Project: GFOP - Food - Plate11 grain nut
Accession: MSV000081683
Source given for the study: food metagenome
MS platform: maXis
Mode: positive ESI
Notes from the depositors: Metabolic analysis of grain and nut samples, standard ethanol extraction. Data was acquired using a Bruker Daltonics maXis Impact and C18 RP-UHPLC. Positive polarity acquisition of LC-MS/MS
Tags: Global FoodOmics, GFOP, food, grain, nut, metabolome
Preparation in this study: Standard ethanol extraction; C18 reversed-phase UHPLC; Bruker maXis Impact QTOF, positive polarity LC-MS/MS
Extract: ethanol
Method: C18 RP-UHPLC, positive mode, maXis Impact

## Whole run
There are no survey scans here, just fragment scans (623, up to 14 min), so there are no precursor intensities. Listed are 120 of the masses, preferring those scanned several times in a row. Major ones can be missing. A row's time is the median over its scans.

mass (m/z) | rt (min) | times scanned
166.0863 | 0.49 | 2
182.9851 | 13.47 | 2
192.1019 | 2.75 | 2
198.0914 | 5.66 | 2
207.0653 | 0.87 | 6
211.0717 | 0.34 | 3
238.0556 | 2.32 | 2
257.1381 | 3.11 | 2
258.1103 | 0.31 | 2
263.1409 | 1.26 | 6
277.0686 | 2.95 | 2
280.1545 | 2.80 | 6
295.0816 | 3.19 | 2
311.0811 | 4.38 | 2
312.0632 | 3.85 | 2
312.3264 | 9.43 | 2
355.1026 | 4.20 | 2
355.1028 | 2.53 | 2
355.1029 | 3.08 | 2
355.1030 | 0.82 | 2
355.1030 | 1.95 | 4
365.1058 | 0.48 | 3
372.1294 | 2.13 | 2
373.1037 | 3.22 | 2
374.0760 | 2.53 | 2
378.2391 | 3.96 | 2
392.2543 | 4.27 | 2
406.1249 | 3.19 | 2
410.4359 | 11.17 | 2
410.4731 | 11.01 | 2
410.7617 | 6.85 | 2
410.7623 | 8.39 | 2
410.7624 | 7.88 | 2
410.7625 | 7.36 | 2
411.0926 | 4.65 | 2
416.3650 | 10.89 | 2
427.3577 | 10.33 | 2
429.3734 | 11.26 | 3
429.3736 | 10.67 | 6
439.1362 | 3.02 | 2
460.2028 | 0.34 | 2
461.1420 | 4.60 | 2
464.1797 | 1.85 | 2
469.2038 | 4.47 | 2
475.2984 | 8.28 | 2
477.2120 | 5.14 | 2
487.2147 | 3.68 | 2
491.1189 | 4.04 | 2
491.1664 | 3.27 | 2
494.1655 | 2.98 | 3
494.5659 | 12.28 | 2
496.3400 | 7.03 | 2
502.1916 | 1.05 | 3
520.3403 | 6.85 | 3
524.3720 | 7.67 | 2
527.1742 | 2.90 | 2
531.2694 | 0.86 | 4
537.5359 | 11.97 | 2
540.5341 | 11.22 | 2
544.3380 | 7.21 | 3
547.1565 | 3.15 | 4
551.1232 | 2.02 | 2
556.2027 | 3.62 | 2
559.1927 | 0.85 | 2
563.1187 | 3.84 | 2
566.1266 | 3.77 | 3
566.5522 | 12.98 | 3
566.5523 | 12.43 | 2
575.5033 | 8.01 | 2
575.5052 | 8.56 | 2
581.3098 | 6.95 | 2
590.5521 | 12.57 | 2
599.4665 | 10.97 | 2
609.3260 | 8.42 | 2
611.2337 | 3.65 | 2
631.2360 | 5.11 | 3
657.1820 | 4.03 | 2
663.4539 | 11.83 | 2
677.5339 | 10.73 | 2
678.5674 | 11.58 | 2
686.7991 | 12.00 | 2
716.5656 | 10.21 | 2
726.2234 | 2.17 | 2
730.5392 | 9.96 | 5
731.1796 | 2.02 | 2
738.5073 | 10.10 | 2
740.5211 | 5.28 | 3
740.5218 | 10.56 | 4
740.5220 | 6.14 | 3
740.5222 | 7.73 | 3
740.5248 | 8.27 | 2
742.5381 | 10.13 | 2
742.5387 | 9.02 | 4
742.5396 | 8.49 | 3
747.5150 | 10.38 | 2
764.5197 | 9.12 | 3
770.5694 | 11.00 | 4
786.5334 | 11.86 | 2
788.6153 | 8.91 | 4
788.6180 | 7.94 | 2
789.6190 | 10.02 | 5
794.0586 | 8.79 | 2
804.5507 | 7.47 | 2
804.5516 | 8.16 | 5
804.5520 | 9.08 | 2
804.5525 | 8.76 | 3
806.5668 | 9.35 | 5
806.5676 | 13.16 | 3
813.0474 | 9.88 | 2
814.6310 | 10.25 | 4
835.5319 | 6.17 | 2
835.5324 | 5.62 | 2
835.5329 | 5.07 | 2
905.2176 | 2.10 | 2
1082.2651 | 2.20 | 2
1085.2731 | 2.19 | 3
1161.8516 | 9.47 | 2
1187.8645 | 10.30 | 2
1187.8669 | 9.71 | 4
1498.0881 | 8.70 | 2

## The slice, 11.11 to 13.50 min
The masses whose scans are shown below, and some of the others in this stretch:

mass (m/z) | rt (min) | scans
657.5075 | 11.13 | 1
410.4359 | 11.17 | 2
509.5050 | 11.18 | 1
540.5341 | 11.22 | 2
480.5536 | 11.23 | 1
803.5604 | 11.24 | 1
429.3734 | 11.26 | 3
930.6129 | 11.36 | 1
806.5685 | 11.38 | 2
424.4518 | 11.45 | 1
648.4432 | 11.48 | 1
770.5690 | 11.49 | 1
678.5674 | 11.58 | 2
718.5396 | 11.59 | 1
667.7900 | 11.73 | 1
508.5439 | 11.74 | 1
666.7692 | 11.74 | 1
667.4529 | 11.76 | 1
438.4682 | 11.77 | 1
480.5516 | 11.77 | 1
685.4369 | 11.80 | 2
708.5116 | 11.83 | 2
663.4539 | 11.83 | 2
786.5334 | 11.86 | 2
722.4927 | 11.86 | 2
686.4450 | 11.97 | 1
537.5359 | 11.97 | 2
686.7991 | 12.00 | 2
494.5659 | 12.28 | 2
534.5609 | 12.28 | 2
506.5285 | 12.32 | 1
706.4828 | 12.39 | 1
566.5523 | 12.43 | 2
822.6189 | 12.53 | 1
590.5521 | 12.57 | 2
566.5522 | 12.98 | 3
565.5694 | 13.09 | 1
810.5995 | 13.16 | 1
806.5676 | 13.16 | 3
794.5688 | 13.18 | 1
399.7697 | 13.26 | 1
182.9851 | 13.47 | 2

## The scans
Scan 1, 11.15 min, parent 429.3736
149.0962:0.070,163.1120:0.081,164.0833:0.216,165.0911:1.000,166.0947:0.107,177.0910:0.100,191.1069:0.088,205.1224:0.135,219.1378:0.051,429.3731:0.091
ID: C29H49O2+; most likely C29H48O2 as [M+H]+. No structure assigned.
Fragment ions:
  429.3731 = C29H49O2+ (precursor)
  219.1378 = C14H19O2+
  205.1224 = C13H17O2+
  191.1069 = C12H15O2+
  177.0910 = C11H13O2+
  165.0911 = C10H13O2+
  164.0833 = C10H12O2+•
  163.1120 = C11H15O+
  149.0962 = C10H13O+

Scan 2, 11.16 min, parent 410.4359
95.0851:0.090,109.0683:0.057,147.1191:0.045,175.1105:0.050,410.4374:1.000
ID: Best ion formula, uncertain: C27H56NO+.

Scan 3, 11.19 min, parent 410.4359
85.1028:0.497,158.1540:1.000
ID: Best ion formula, uncertain: C27H56NO+. A better scan would help confirm this.
Fragment ions:
  158.1540 = C9H20NO+
Chance of each structure for C27H55NO [M+H]+:
  1-aminoheptacos-3-en-2-ol, CCCCCCCCCCCCCCCCCCCCCCCC=CC(O)CN (0.16)
  something else (0.84)

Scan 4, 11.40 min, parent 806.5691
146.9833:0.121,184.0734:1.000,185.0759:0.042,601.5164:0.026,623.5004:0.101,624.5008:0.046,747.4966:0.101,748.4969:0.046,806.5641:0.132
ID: C46H81NO8P+; most likely C46H80NO8P as [M+H]+. No structure assigned. Likely class: Glycerophospholipids.
Fragment ions:
  806.5641 = C46H81NO8P+ (precursor)
  747.4966 = C43H72O8P+
  623.5004 = C34H72O7P+
  184.0734 = C5H15NO4P+

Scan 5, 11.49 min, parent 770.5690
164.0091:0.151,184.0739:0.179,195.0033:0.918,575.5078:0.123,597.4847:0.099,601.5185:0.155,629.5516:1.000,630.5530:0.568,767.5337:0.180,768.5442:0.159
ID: Composition C43H81NO8P+; not identified further.

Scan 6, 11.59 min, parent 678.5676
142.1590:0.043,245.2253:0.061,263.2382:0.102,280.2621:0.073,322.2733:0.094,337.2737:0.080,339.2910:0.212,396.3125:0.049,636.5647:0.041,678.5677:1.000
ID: Composition C41H76NO6+; not identified further.

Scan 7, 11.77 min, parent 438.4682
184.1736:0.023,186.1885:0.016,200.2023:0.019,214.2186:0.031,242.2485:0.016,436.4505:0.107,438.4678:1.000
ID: Best ion formula, uncertain: C29H60NO+. A better scan would help confirm this.

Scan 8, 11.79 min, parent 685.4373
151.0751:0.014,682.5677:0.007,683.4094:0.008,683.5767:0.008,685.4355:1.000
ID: Composition C42H63NaO4P+; not identified further. This ion alone may not settle the call.

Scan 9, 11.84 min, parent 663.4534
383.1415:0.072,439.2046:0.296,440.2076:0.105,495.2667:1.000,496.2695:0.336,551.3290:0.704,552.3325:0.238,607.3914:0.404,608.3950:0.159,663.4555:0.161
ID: Neutral formula C42H63O4P ([M+H]+); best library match Tris(2,4-di-tert-butylphenyl)phosphate, SMILES CC(C)(C)c1ccc(OP(=O)(Oc2ccc(C(C)(C)C)cc2C(C)(C)C)Oc2ccc(C(C)(C)C)cc2C(C)(C)C)c(C(C)(C)C)c1. A positional isomer or stereoisomer could give the same spectrum.
Fragment ions:
  663.4555 = C42H64O4P+ (precursor)
  607.3914 = C38H56O4P+
  551.3290 = C34H48O4P+
  495.2667 = C30H40O4P+
  439.2046 = C26H32O4P+
  383.1415 = C22H24O4P+

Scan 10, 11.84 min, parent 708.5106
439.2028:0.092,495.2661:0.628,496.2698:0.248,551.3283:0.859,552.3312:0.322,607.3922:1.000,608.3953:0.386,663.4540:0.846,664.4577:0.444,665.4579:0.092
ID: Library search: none. Ranked ion formulas (unconfirmed): C46H66N3O3+, score 0.11. Precursor loses C2H7N to 663.4540.

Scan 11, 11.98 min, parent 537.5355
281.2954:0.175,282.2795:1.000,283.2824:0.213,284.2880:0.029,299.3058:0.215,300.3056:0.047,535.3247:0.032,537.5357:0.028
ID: [M+H]+ of C34H68N2O2; a weak lead is N-[2-(hexadecanoylamino)ethyl]hexadecanamide, CCCCCCCCCCCCCCCC(=O)NCCNC(=O)CCCCCCCCCCCCCCC or something close to it. Likely class: Fatty Acyls.
Fragment ions:
  537.5357 = C34H69N2O2+ (precursor)
  299.3058 = C18H39N2O+
  282.2795 = C18H36NO+
  281.2954 = C18H37N2+

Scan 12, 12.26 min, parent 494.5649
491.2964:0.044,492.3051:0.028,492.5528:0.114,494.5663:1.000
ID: Composition C34H72N+; not identified further.

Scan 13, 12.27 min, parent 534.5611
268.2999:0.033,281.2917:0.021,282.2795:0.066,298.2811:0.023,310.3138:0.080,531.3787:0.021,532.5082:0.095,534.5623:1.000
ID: Best ion formula, uncertain: C36H72NO+.

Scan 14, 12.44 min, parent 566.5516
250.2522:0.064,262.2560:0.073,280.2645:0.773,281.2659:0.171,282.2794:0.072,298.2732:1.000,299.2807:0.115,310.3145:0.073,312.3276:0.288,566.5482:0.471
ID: Best ion formula, uncertain: C36H72NO3+. The call may need more than this one scan.
Fragment ions:
  566.5482 = C36H72NO3+ (precursor)
  298.2732 = C18H36NO2+
  282.2794 = C18H36NO+
  280.2645 = C18H34NO+
  250.2522 = C17H32N+

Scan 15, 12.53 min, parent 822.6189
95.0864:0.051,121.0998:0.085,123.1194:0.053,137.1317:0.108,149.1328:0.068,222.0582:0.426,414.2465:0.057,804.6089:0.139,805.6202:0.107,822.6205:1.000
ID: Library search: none. No confident formula. Precursor loses H2O to 804.6089. By mass alone: 149.1328 C11H17+.

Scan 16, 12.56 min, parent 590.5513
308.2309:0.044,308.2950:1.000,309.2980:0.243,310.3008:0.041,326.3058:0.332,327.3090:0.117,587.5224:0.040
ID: [M+H]+ of C38H71NO3; a weak lead is 2-[(9Z)-octadecenoylamino]ethyl (9Z)-octadecenoate, CCCCCCCCC=CCCCCCCCC(=O)NCCOC(=O)CCCCCCCC=CCCCCCCCC or something close to it.
Fragment ions:
  326.3058 = C20H40NO2+
  308.2950 = C20H38NO+

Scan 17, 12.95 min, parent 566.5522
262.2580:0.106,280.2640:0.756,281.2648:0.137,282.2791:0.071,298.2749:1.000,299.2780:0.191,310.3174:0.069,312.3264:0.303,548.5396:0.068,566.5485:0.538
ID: Formula C36H71NO3 ([M+H]+), rings plus double bonds: 2. No structure assigned.
Fragment ions:
  566.5485 = C36H72NO3+ (precursor)
  548.5396 = C36H70NO2+
  312.3264 = C20H42NO+
  298.2749 = C18H36NO2+
  282.2791 = C18H36NO+
  280.2640 = C18H34NO+

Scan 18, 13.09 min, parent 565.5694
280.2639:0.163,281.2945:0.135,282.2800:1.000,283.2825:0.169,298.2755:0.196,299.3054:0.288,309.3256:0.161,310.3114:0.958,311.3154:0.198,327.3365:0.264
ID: Likely N-[2-(hexadecanoylamino)ethyl]octadecanamide, CCCCCCCCCCCCCCCCCC(=O)NCCNC(=O)CCCCCCCCCCCCCCC or a close isomer (C36H72N2O2, [M+H]+).
Fragment ions:
  327.3365 = C20H43N2O+
  310.3114 = C20H40NO+
  309.3256 = C20H41N2+
  299.3054 = C18H39N2O+
  282.2800 = C18H36NO+
  281.2945 = C18H37N2+
  280.2639 = C18H34NO+

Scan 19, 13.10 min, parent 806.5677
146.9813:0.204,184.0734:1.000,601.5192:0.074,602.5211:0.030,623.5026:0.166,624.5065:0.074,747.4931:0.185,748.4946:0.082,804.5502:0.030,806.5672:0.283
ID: C46H81NO8P+; most likely C46H80NO8P as [M+H]+. No structure assigned.
Fragment ions:
  806.5672 = C46H81NO8P+ (precursor)
  601.5192 = C39H69O4+
  184.0734 = C5H15NO4P+

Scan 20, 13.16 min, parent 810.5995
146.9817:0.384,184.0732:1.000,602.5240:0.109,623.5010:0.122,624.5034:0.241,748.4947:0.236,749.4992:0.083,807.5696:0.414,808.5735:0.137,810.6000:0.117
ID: Lipid PC 38:4 (C46H84NO8P, [M+H]+); chains and positions are not fixed.

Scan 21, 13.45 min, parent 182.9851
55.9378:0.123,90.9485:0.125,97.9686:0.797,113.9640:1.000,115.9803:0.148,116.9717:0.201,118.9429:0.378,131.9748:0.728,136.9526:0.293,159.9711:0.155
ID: Reads as inorganic or metal-containing ion.

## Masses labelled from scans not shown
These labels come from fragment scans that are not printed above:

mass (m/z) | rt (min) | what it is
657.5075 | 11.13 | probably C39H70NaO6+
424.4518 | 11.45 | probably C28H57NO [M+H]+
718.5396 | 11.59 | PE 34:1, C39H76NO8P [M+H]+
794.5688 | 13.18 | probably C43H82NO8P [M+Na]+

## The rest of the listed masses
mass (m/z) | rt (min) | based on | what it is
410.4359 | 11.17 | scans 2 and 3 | tentatively C27H56NO+
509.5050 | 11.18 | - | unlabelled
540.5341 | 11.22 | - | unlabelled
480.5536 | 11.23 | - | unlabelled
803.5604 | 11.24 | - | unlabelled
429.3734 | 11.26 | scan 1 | probably C29H48O2 [M+H]+
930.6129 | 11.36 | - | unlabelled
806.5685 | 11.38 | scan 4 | probably C46H80NO8P [M+H]+
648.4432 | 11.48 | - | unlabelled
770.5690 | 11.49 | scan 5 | probably C43H81NO8P+
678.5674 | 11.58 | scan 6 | probably C41H76NO6+
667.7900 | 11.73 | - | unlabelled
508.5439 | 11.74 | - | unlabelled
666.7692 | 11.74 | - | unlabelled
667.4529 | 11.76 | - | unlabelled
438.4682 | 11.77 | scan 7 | tentatively C29H60NO+
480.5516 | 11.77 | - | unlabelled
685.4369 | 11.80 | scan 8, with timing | probably [M+Na]+ of the molecule that gives 663.4539 (putatively Tris(2,4-di-tert-butylphenyl)phosphate), usually a lab contaminant
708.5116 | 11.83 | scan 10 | unlabelled
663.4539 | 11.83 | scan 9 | putatively Tris(2,4-di-tert-butylphenyl)phosphate, C42H63O4P [M+H]+, usually a lab contaminant
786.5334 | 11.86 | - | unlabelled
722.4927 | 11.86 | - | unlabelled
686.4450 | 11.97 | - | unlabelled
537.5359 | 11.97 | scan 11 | tentatively N-[2-(hexadecanoylamino)ethyl]hexadecanamide or an isomer, C34H68N2O2 [M+H]+, usually a lab contaminant
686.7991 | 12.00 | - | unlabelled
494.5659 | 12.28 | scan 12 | probably C34H72N+
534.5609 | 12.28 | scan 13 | tentatively C36H72NO+
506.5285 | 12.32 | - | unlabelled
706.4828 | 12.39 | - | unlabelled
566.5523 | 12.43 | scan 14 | tentatively C36H72NO3+
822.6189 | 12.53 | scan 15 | unlabelled
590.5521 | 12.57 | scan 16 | tentatively 2-[(9Z)-octadecenoylamino]ethyl (9Z)-octadecenoate or an isomer, C38H71NO3 [M+H]+
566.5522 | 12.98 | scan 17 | probably C36H71NO3 [M+H]+
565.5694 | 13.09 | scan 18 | likely N-[2-(hexadecanoylamino)ethyl]octadecanamide or an isomer, C36H72N2O2 [M+H]+, usually a lab contaminant
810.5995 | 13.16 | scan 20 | likely PC 38:4, C46H84NO8P [M+H]+
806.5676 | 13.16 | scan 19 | probably C46H80NO8P [M+H]+
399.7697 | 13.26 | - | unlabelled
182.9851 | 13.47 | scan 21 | probably an inorganic or metal-containing ion

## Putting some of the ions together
- At 11.83 min, 2 masses probably come from one molecule, putatively Tris(2,4-di-tert-butylphenyl)phosphate (C42H63O4P), usually a lab contaminant: 663.4539 [M+H]+ and 685.4369 [M+Na]+.